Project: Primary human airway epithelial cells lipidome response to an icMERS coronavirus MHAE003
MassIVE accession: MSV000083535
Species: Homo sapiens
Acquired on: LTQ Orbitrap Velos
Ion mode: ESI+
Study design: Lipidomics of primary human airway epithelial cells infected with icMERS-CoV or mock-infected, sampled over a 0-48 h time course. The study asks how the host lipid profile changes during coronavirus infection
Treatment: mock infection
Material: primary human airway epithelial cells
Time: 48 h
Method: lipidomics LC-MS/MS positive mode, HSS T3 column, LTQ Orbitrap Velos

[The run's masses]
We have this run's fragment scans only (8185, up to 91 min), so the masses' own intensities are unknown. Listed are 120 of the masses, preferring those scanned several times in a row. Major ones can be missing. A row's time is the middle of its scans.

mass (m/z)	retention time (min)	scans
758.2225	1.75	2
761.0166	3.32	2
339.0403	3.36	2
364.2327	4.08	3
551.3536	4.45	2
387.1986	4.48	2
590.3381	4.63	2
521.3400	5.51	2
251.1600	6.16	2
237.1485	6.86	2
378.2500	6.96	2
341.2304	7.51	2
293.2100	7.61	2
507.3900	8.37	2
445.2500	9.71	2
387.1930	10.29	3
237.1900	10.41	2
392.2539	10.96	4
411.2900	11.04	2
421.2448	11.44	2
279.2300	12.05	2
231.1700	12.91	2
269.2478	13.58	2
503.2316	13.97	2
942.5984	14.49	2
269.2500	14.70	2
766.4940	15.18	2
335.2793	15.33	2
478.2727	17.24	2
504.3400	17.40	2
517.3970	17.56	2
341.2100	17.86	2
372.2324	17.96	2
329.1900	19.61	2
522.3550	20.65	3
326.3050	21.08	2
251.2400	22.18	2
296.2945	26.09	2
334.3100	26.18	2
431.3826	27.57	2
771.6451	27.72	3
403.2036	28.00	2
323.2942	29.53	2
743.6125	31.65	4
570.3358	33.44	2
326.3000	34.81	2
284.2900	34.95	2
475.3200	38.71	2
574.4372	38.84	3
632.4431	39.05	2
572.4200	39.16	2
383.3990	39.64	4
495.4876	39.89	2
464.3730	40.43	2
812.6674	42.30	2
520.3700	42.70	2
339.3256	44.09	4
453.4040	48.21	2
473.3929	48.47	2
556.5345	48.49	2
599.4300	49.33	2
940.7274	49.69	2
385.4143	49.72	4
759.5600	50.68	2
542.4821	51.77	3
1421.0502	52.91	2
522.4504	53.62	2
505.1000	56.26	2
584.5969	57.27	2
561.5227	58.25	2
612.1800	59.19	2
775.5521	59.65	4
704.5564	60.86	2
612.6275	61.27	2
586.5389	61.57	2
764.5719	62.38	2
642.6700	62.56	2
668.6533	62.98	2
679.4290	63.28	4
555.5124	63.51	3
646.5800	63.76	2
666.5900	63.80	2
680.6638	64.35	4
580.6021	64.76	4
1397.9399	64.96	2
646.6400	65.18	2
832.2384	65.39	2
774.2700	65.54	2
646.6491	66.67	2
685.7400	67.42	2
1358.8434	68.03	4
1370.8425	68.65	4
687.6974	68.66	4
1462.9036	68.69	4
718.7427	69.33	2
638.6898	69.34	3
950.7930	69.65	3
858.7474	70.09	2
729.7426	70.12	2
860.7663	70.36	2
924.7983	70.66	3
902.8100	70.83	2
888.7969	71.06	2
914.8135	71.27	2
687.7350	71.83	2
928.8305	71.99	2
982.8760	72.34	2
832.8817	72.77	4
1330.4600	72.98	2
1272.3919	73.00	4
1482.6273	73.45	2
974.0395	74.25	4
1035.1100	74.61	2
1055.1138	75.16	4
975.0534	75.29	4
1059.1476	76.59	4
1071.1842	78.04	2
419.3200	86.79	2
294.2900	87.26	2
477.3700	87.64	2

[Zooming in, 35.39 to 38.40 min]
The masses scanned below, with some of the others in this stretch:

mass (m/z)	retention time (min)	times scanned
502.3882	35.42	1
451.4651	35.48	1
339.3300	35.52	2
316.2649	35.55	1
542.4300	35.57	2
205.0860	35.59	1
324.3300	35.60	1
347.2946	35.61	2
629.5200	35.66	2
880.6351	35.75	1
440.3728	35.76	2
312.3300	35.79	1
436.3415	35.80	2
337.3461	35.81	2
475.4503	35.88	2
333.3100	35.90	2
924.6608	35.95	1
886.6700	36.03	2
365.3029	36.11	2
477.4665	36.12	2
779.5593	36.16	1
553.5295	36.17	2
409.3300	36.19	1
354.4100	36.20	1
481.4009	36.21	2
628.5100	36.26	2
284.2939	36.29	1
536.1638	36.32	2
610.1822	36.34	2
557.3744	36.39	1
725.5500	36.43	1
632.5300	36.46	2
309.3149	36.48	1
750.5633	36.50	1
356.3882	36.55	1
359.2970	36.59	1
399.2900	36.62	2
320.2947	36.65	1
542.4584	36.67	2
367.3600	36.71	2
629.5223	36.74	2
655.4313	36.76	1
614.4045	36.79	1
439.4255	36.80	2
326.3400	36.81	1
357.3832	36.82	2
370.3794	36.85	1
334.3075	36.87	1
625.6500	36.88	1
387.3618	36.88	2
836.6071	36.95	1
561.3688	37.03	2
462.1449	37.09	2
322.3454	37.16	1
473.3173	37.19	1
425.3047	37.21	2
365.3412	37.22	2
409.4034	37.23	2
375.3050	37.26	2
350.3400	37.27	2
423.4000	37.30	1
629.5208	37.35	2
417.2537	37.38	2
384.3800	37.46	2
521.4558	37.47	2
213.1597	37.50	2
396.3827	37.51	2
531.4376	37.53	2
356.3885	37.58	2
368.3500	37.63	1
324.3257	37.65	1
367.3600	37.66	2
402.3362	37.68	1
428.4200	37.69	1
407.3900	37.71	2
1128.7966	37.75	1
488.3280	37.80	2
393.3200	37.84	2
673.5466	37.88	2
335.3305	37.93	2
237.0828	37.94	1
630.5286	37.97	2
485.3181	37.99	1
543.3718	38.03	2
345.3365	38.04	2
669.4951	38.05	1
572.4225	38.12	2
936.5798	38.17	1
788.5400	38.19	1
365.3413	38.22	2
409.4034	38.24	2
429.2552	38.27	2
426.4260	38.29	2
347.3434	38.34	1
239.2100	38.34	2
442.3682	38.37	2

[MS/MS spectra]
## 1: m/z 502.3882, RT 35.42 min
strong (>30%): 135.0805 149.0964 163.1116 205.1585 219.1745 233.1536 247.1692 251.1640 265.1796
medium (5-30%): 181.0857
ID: Tentative formulas, best first: C31H52NO4+ 0.65. Assuming C31H52NO4+: fragment formulas: 265.1796 C16H25O3+, 251.1640 C15H23O3+, 247.1692 C16H23O2+, 233.1536 C15H21O2+, 219.1745 C15H23O+, 205.1585 C14H21O+, 181.0857 C10H13O3+, 163.1116 C11H15O+, 149.0964 C10H13O+, 135.0805 C9H11O+. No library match.

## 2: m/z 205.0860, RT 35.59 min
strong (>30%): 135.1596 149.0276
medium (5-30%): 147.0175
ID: Tentative composition C12H13O3+. Some main peaks are unassigned, so the spectrum may be mixed.

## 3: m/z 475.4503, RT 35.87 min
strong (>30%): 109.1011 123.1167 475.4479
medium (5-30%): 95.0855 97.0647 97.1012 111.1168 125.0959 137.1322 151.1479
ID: Tentative formulas, best first: C32H59O2+ 0.72. Assuming C32H59O2+: fragments: 151.1479 C11H19+, 137.1322 C10H17+, 125.0959 C8H13O+, 123.1167 C9H15+, 111.1168 C8H15+, 109.1011 C8H13+, 97.1012 C7H13+, 97.0647 C6H9O+, 95.0855 C7H11+. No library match.

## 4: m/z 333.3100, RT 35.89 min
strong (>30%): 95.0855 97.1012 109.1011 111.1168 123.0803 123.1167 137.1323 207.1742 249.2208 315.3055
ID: Fragments with one fitting formula: 123.1167 C9H15+, 111.1168 C8H15+, 109.1011 C8H13+, 97.1012 C7H13+, 95.0855 C7H11+. Tentative formulas, best first: C18H41N2O3+ 0.12. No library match.

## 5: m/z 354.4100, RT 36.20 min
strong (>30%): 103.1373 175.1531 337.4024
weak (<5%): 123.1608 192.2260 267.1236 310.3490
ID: Tentative composition C24H52N+. A better scan would help confirm this. Some main peaks are unassigned, so the spectrum may be mixed.

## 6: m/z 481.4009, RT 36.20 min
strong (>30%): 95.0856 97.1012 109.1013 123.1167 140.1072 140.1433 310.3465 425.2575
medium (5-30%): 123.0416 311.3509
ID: Tentative composition C28H53N2O4+.
Fragment ions: 310.3465: C21H44N+ (loss of C7H9NO4) | 140.1433: C9H18N+ | 140.1072: C8H14NO+ | 123.1167: C9H15+ | 109.1013: C8H13+ | 97.1012: C7H13+ | 95.0856: C7H11+

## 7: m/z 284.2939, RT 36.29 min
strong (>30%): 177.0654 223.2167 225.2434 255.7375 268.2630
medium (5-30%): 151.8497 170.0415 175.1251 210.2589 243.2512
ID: Composition C18H38NO+; not identified further. Some main peaks are unassigned, so the spectrum may be mixed.

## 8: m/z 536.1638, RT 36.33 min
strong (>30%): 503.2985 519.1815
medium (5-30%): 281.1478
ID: Likely siloxane background ion. A better scan would help confirm this.

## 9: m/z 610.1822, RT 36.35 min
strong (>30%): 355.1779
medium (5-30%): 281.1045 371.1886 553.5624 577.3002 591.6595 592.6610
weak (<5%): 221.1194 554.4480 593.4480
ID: Likely siloxane background ion. A better scan would help confirm this.

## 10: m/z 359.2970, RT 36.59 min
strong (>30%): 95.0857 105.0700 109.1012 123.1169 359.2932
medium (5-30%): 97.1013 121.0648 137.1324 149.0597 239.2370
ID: Fragments with one fitting formula: 137.1324 C10H17+, 123.1169 C9H15+, 109.1012 C8H13+, 105.0700 C8H9+, 97.1013 C7H13+, 95.0857 C7H11+. Tentative formulas, best first: C21H43O2S+ 0.09. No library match.

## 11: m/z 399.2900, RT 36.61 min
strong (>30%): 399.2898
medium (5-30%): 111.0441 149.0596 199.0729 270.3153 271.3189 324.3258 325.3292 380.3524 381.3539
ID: Formula: undetermined. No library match.

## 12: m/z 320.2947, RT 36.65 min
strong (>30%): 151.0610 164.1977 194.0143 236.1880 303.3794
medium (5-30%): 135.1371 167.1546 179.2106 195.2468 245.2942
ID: Formula: undetermined. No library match.

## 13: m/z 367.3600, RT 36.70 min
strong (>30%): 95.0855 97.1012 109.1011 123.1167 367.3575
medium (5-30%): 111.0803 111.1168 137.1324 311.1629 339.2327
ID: Fragments with one fitting formula: 137.1324 C10H17+, 123.1167 C9H15+, 111.1168 C8H15+, 109.1011 C8H13+, 97.1012 C7H13+, 95.0855 C7H11+. Formula: undetermined. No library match.

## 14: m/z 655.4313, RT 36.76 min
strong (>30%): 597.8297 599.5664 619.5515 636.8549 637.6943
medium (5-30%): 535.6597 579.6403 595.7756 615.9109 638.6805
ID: Tentative composition C38H59N2O7+. Another ion of the same compound would help confirm this. Some main peaks are unassigned, so the spectrum may be mixed.

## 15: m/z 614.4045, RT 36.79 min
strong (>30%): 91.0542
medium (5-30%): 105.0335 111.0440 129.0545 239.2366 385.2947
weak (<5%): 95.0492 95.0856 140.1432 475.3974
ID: C36H56NO7+; most likely C36H52O7 as [M+NH4]+. No structure assigned.
Candidates for C36H52O7 [M+NH4]+, with the chance of each: 0.18 CCCCCCCCCCCCCCCC(=O)OCC(O)C1OC(c2ccccc2)OC2COC(c3ccccc3)OC21 | 0.10 CC(C)CCCCCCCCCCCCC(=O)OCC(O)C1OC(c2ccccc2)OC2COC(c3ccccc3)OC21 | 0.72 something else
Fragment ions: 385.2947: C22H41O5+ | 239.2366: C16H31O+ | 129.0545: C6H9O3+ | 111.0440: C6H7O2+ | 105.0335: C7H5O+ | 91.0542: C7H7+

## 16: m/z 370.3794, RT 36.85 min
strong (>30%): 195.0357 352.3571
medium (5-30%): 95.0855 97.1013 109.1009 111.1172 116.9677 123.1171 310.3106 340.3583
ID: Fragments with one fitting formula: 123.1171 C9H15+, 111.1172 C8H15+, 109.1009 C8H13+, 97.1013 C7H13+, 95.0855 C7H11+. Formula: undetermined. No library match.

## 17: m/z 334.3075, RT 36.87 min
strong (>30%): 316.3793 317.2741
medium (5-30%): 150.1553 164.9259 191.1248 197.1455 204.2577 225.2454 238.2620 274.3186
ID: Tentative composition C22H40NO+. A better scan would help confirm this. Some main peaks are unassigned, so the spectrum may be mixed.

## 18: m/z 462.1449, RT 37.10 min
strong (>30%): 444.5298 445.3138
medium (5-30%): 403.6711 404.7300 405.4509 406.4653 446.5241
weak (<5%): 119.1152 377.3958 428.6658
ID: Tentative composition C22H30ClNNaO4S+. A better scan would help confirm this. Some main peaks are unassigned, so the spectrum may be mixed.

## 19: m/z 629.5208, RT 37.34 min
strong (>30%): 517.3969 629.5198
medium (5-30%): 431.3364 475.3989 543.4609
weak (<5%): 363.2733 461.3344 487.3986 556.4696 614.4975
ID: Likely inorganic or metal-containing ion. A better scan would help confirm this.

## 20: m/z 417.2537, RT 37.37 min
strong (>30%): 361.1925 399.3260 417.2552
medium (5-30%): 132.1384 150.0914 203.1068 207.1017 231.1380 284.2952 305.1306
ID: Neutral losses: C4H8 to 361.1925. Fragments with one fitting formula: 132.1384 C7H18NO+. Formula: undetermined. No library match.

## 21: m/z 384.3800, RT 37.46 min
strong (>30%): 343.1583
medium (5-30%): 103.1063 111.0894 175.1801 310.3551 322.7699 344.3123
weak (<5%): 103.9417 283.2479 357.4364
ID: Tentative composition C24H50NO2+. A better scan would help confirm this. Some main peaks are unassigned, so the spectrum may be mixed.

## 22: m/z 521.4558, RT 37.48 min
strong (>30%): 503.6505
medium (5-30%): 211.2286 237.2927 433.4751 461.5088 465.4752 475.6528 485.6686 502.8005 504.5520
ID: Composition C33H61O4+; not identified further. A better scan would help confirm this. Some main peaks are unassigned, so the spectrum may be mixed.

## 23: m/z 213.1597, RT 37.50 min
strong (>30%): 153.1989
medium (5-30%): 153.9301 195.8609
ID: Tentative composition C11H21N2O2+. Some main peaks are unassigned, so the spectrum may be mixed.

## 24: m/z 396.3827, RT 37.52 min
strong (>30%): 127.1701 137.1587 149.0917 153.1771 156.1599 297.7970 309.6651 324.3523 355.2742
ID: Composition C25H50NO2+; not identified further. A better scan would help confirm this. Some main peaks are unassigned, so the spectrum may be mixed.

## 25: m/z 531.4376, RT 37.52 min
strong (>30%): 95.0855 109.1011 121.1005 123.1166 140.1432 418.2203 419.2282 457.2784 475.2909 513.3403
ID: Fragments with one fitting formula: 140.1432 C9H18N+, 123.1166 C9H15+, 121.1005 C9H13+, 109.1011 C8H13+, 95.0855 C7H11+. Formula: undetermined. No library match.

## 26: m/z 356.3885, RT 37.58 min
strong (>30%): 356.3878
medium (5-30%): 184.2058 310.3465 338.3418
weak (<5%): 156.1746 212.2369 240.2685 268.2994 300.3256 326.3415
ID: Tentative composition C23H50NO+.
Fragment ions: 356.3878: C23H50NO+ (precursor) | 326.3415: C21H44NO+ (loss of C2H6) | 310.3465: C21H44N+ (loss of C2H6O) | 300.3256: C19H42NO+ (loss of C4H8) | 268.2994: C18H38N+ (loss of C5H12O) | 240.2685: C16H34N+ (loss of C7H16O) | 212.2369: C14H30N+ (loss of C9H20O) | 184.2058: C12H26N+ (loss of C11H24O) | 156.1746: C10H22N+

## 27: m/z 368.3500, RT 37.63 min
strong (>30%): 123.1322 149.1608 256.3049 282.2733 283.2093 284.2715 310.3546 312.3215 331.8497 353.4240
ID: Tentative composition C23H46NO2+. A better scan would help confirm this. Some main peaks are unassigned, so the spectrum may be mixed.

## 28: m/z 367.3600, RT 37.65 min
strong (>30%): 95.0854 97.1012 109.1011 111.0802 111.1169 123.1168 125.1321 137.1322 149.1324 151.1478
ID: Fragments with one fitting formula: 151.1478 C11H19+, 149.1324 C11H17+, 137.1322 C10H17+, 125.1321 C9H17+, 123.1168 C9H15+, 111.1169 C8H15+, 109.1011 C8H13+, 97.1012 C7H13+, 95.0854 C7H11+. Formula: undetermined. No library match.

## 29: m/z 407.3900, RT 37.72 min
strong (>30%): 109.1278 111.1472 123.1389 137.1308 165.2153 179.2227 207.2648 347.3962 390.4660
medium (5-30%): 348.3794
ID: Composition C27H51O2+; not identified further. A better scan would help confirm this. Some main peaks are unassigned, so the spectrum may be mixed.

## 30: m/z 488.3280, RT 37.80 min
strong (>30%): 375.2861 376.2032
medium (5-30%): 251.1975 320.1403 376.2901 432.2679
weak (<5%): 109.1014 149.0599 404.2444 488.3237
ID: C29H47NO3P+; most likely C29H46NO3P as [M+H]+. No structure assigned.
Candidates for C29H46NO3P [M+H]+, with the chance of each: 0.10 CC(C)(C)c1cc(Nc2cc(C(C)(C)C)cc(C(C)(C)C)c2OP(C)(=O)O)cc(C(C)(C)C)c1 | 0.90 something else
Fragment ions: 488.3237: C29H47NO3P+ (precursor) | 432.2679: C25H39NO3P+ (loss of C4H8) | 376.2032: C21H31NO3P+ (loss of C8H16) | 320.1403: C17H23NO3P+ (loss of C12H24)

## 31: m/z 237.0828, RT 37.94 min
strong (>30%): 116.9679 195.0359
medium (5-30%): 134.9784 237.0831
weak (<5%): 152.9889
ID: Likely inorganic or metal-containing ion.

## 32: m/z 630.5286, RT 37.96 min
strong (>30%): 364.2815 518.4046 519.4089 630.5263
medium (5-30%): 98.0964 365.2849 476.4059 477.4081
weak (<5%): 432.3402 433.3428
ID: Likely inorganic or metal-containing ion. A better scan would help confirm this.

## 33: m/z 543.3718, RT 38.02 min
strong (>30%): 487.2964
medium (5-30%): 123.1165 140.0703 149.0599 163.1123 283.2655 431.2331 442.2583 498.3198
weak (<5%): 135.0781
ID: Fragments with one fitting formula: 163.1123 C11H15O+, 123.1165 C9H15+. Formula: undetermined. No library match.

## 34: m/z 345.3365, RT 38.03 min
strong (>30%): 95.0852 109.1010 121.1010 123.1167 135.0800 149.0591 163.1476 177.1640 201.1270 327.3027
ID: Tentative composition C21H45O3+. A better scan would help confirm this.

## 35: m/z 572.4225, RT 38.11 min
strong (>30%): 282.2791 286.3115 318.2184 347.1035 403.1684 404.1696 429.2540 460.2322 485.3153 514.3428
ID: Formula: undetermined. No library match.

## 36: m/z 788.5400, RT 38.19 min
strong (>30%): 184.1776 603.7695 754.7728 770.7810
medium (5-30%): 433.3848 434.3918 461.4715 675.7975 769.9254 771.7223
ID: Tentative composition C42H79NO10P+. Some main peaks are unassigned, so the spectrum may be mixed.

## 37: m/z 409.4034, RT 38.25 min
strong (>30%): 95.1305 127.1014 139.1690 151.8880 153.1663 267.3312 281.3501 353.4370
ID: Composition C27H53O2+; not identified further. A better scan would help confirm this. Some main peaks are unassigned, so the spectrum may be mixed.

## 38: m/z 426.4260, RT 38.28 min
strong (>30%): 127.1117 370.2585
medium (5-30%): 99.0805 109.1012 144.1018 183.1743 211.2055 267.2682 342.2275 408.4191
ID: Fragments with one fitting formula: 109.1012 C8H13+. Formula: undetermined. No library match.

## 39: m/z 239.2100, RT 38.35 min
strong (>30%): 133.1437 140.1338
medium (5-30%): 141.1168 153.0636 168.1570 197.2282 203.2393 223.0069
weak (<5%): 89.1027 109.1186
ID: Composition C14H27N2O+; not identified further. A better scan would help confirm this. Some main peaks are unassigned, so the spectrum may be mixed.

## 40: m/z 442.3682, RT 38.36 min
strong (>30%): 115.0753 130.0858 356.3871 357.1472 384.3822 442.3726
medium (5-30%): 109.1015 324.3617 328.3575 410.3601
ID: Fragments with one fitting formula: 109.1015 C8H13+. Formula: undetermined. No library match.

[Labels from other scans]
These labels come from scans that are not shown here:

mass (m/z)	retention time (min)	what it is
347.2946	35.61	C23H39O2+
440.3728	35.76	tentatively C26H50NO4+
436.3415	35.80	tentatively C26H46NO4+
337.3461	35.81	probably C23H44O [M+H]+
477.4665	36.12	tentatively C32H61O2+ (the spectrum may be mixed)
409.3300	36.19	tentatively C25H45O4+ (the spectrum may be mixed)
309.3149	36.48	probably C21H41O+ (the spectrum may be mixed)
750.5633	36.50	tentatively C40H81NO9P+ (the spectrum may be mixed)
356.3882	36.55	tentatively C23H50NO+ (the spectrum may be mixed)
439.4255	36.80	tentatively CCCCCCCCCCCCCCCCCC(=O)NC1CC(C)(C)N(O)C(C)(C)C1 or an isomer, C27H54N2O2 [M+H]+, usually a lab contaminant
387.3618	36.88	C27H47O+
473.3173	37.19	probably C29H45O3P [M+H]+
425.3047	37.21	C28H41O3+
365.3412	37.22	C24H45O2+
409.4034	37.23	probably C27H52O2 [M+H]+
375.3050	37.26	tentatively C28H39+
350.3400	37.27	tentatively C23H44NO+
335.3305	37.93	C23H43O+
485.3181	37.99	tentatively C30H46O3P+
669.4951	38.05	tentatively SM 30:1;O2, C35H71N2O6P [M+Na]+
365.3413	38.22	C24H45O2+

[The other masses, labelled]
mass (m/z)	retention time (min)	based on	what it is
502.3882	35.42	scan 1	not assigned
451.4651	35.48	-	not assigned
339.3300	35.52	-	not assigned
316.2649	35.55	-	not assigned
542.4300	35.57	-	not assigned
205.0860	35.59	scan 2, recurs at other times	tentatively C12H13O3+ (the spectrum may be mixed) (perhaps background, or a peak's tail)
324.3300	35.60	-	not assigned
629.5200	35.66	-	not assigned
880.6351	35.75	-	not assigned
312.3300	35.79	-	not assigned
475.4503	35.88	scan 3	not assigned
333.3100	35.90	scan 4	not assigned
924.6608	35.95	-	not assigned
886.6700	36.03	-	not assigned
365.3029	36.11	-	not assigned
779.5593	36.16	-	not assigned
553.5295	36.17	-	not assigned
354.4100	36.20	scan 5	tentatively C24H52N+ (the spectrum may be mixed)
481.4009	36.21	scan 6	tentatively C28H53N2O4+
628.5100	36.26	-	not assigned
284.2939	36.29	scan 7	probably C18H38NO+ (the spectrum may be mixed)
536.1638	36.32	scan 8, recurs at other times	probably a siloxane background ion (perhaps background, or a peak's tail)
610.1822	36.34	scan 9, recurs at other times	probably a siloxane background ion (perhaps background, or a peak's tail)
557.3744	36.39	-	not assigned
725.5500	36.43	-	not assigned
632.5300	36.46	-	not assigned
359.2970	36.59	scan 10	not assigned
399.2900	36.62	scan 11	not assigned
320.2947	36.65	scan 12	not assigned
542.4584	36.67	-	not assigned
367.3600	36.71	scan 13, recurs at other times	not assigned (perhaps background, or a peak's tail)
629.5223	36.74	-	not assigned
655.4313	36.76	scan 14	tentatively C38H59N2O7+ (the spectrum may be mixed)
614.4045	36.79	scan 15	probably C36H52O7 [M+NH4]+
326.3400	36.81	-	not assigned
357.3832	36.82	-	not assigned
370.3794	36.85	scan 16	not assigned
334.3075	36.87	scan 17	tentatively C22H40NO+ (the spectrum may be mixed)
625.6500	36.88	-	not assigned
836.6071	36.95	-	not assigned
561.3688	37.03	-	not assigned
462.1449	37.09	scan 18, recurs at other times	tentatively C22H30ClNNaO4S+ (the spectrum may be mixed) (perhaps background, or a peak's tail)
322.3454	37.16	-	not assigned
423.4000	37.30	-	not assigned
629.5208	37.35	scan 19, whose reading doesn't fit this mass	not assigned
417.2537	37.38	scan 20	not assigned
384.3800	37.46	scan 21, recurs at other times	tentatively C24H50NO2+ (the spectrum may be mixed) (perhaps background, or a peak's tail)
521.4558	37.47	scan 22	probably C33H61O4+ (the spectrum may be mixed)
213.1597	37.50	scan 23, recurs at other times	tentatively C11H21N2O2+ (the spectrum may be mixed) (perhaps background, or a peak's tail)
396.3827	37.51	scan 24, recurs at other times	probably C25H50NO2+ (the spectrum may be mixed) (perhaps background, or a peak's tail)
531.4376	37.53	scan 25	not assigned
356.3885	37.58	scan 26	tentatively C23H50NO+
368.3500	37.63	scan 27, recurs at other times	tentatively C23H46NO2+ (the spectrum may be mixed) (perhaps background, or a peak's tail)
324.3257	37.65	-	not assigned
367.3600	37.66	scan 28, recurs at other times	not assigned (perhaps background, or a peak's tail)
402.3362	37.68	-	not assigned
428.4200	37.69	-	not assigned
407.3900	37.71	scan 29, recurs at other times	probably C27H51O2+ (the spectrum may be mixed) (perhaps background, or a peak's tail)
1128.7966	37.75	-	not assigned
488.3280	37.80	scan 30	probably C29H46NO3P [M+H]+
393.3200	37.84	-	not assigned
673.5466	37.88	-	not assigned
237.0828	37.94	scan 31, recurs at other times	probably an inorganic or metal-containing ion (perhaps background, or a peak's tail)
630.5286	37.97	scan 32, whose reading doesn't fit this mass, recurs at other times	not assigned (perhaps background, or a peak's tail)
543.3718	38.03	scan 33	not assigned
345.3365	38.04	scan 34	tentatively C21H45O3+
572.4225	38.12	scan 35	not assigned
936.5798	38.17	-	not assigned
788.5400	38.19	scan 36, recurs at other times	tentatively C42H79NO10P+ (the spectrum may be mixed) (perhaps background, or a peak's tail)
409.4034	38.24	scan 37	probably C27H53O2+ (the spectrum may be mixed)
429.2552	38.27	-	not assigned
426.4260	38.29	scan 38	not assigned
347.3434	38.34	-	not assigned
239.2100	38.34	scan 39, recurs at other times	probably C14H27N2O+ (the spectrum may be mixed) (perhaps background, or a peak's tail)
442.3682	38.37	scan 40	not assigned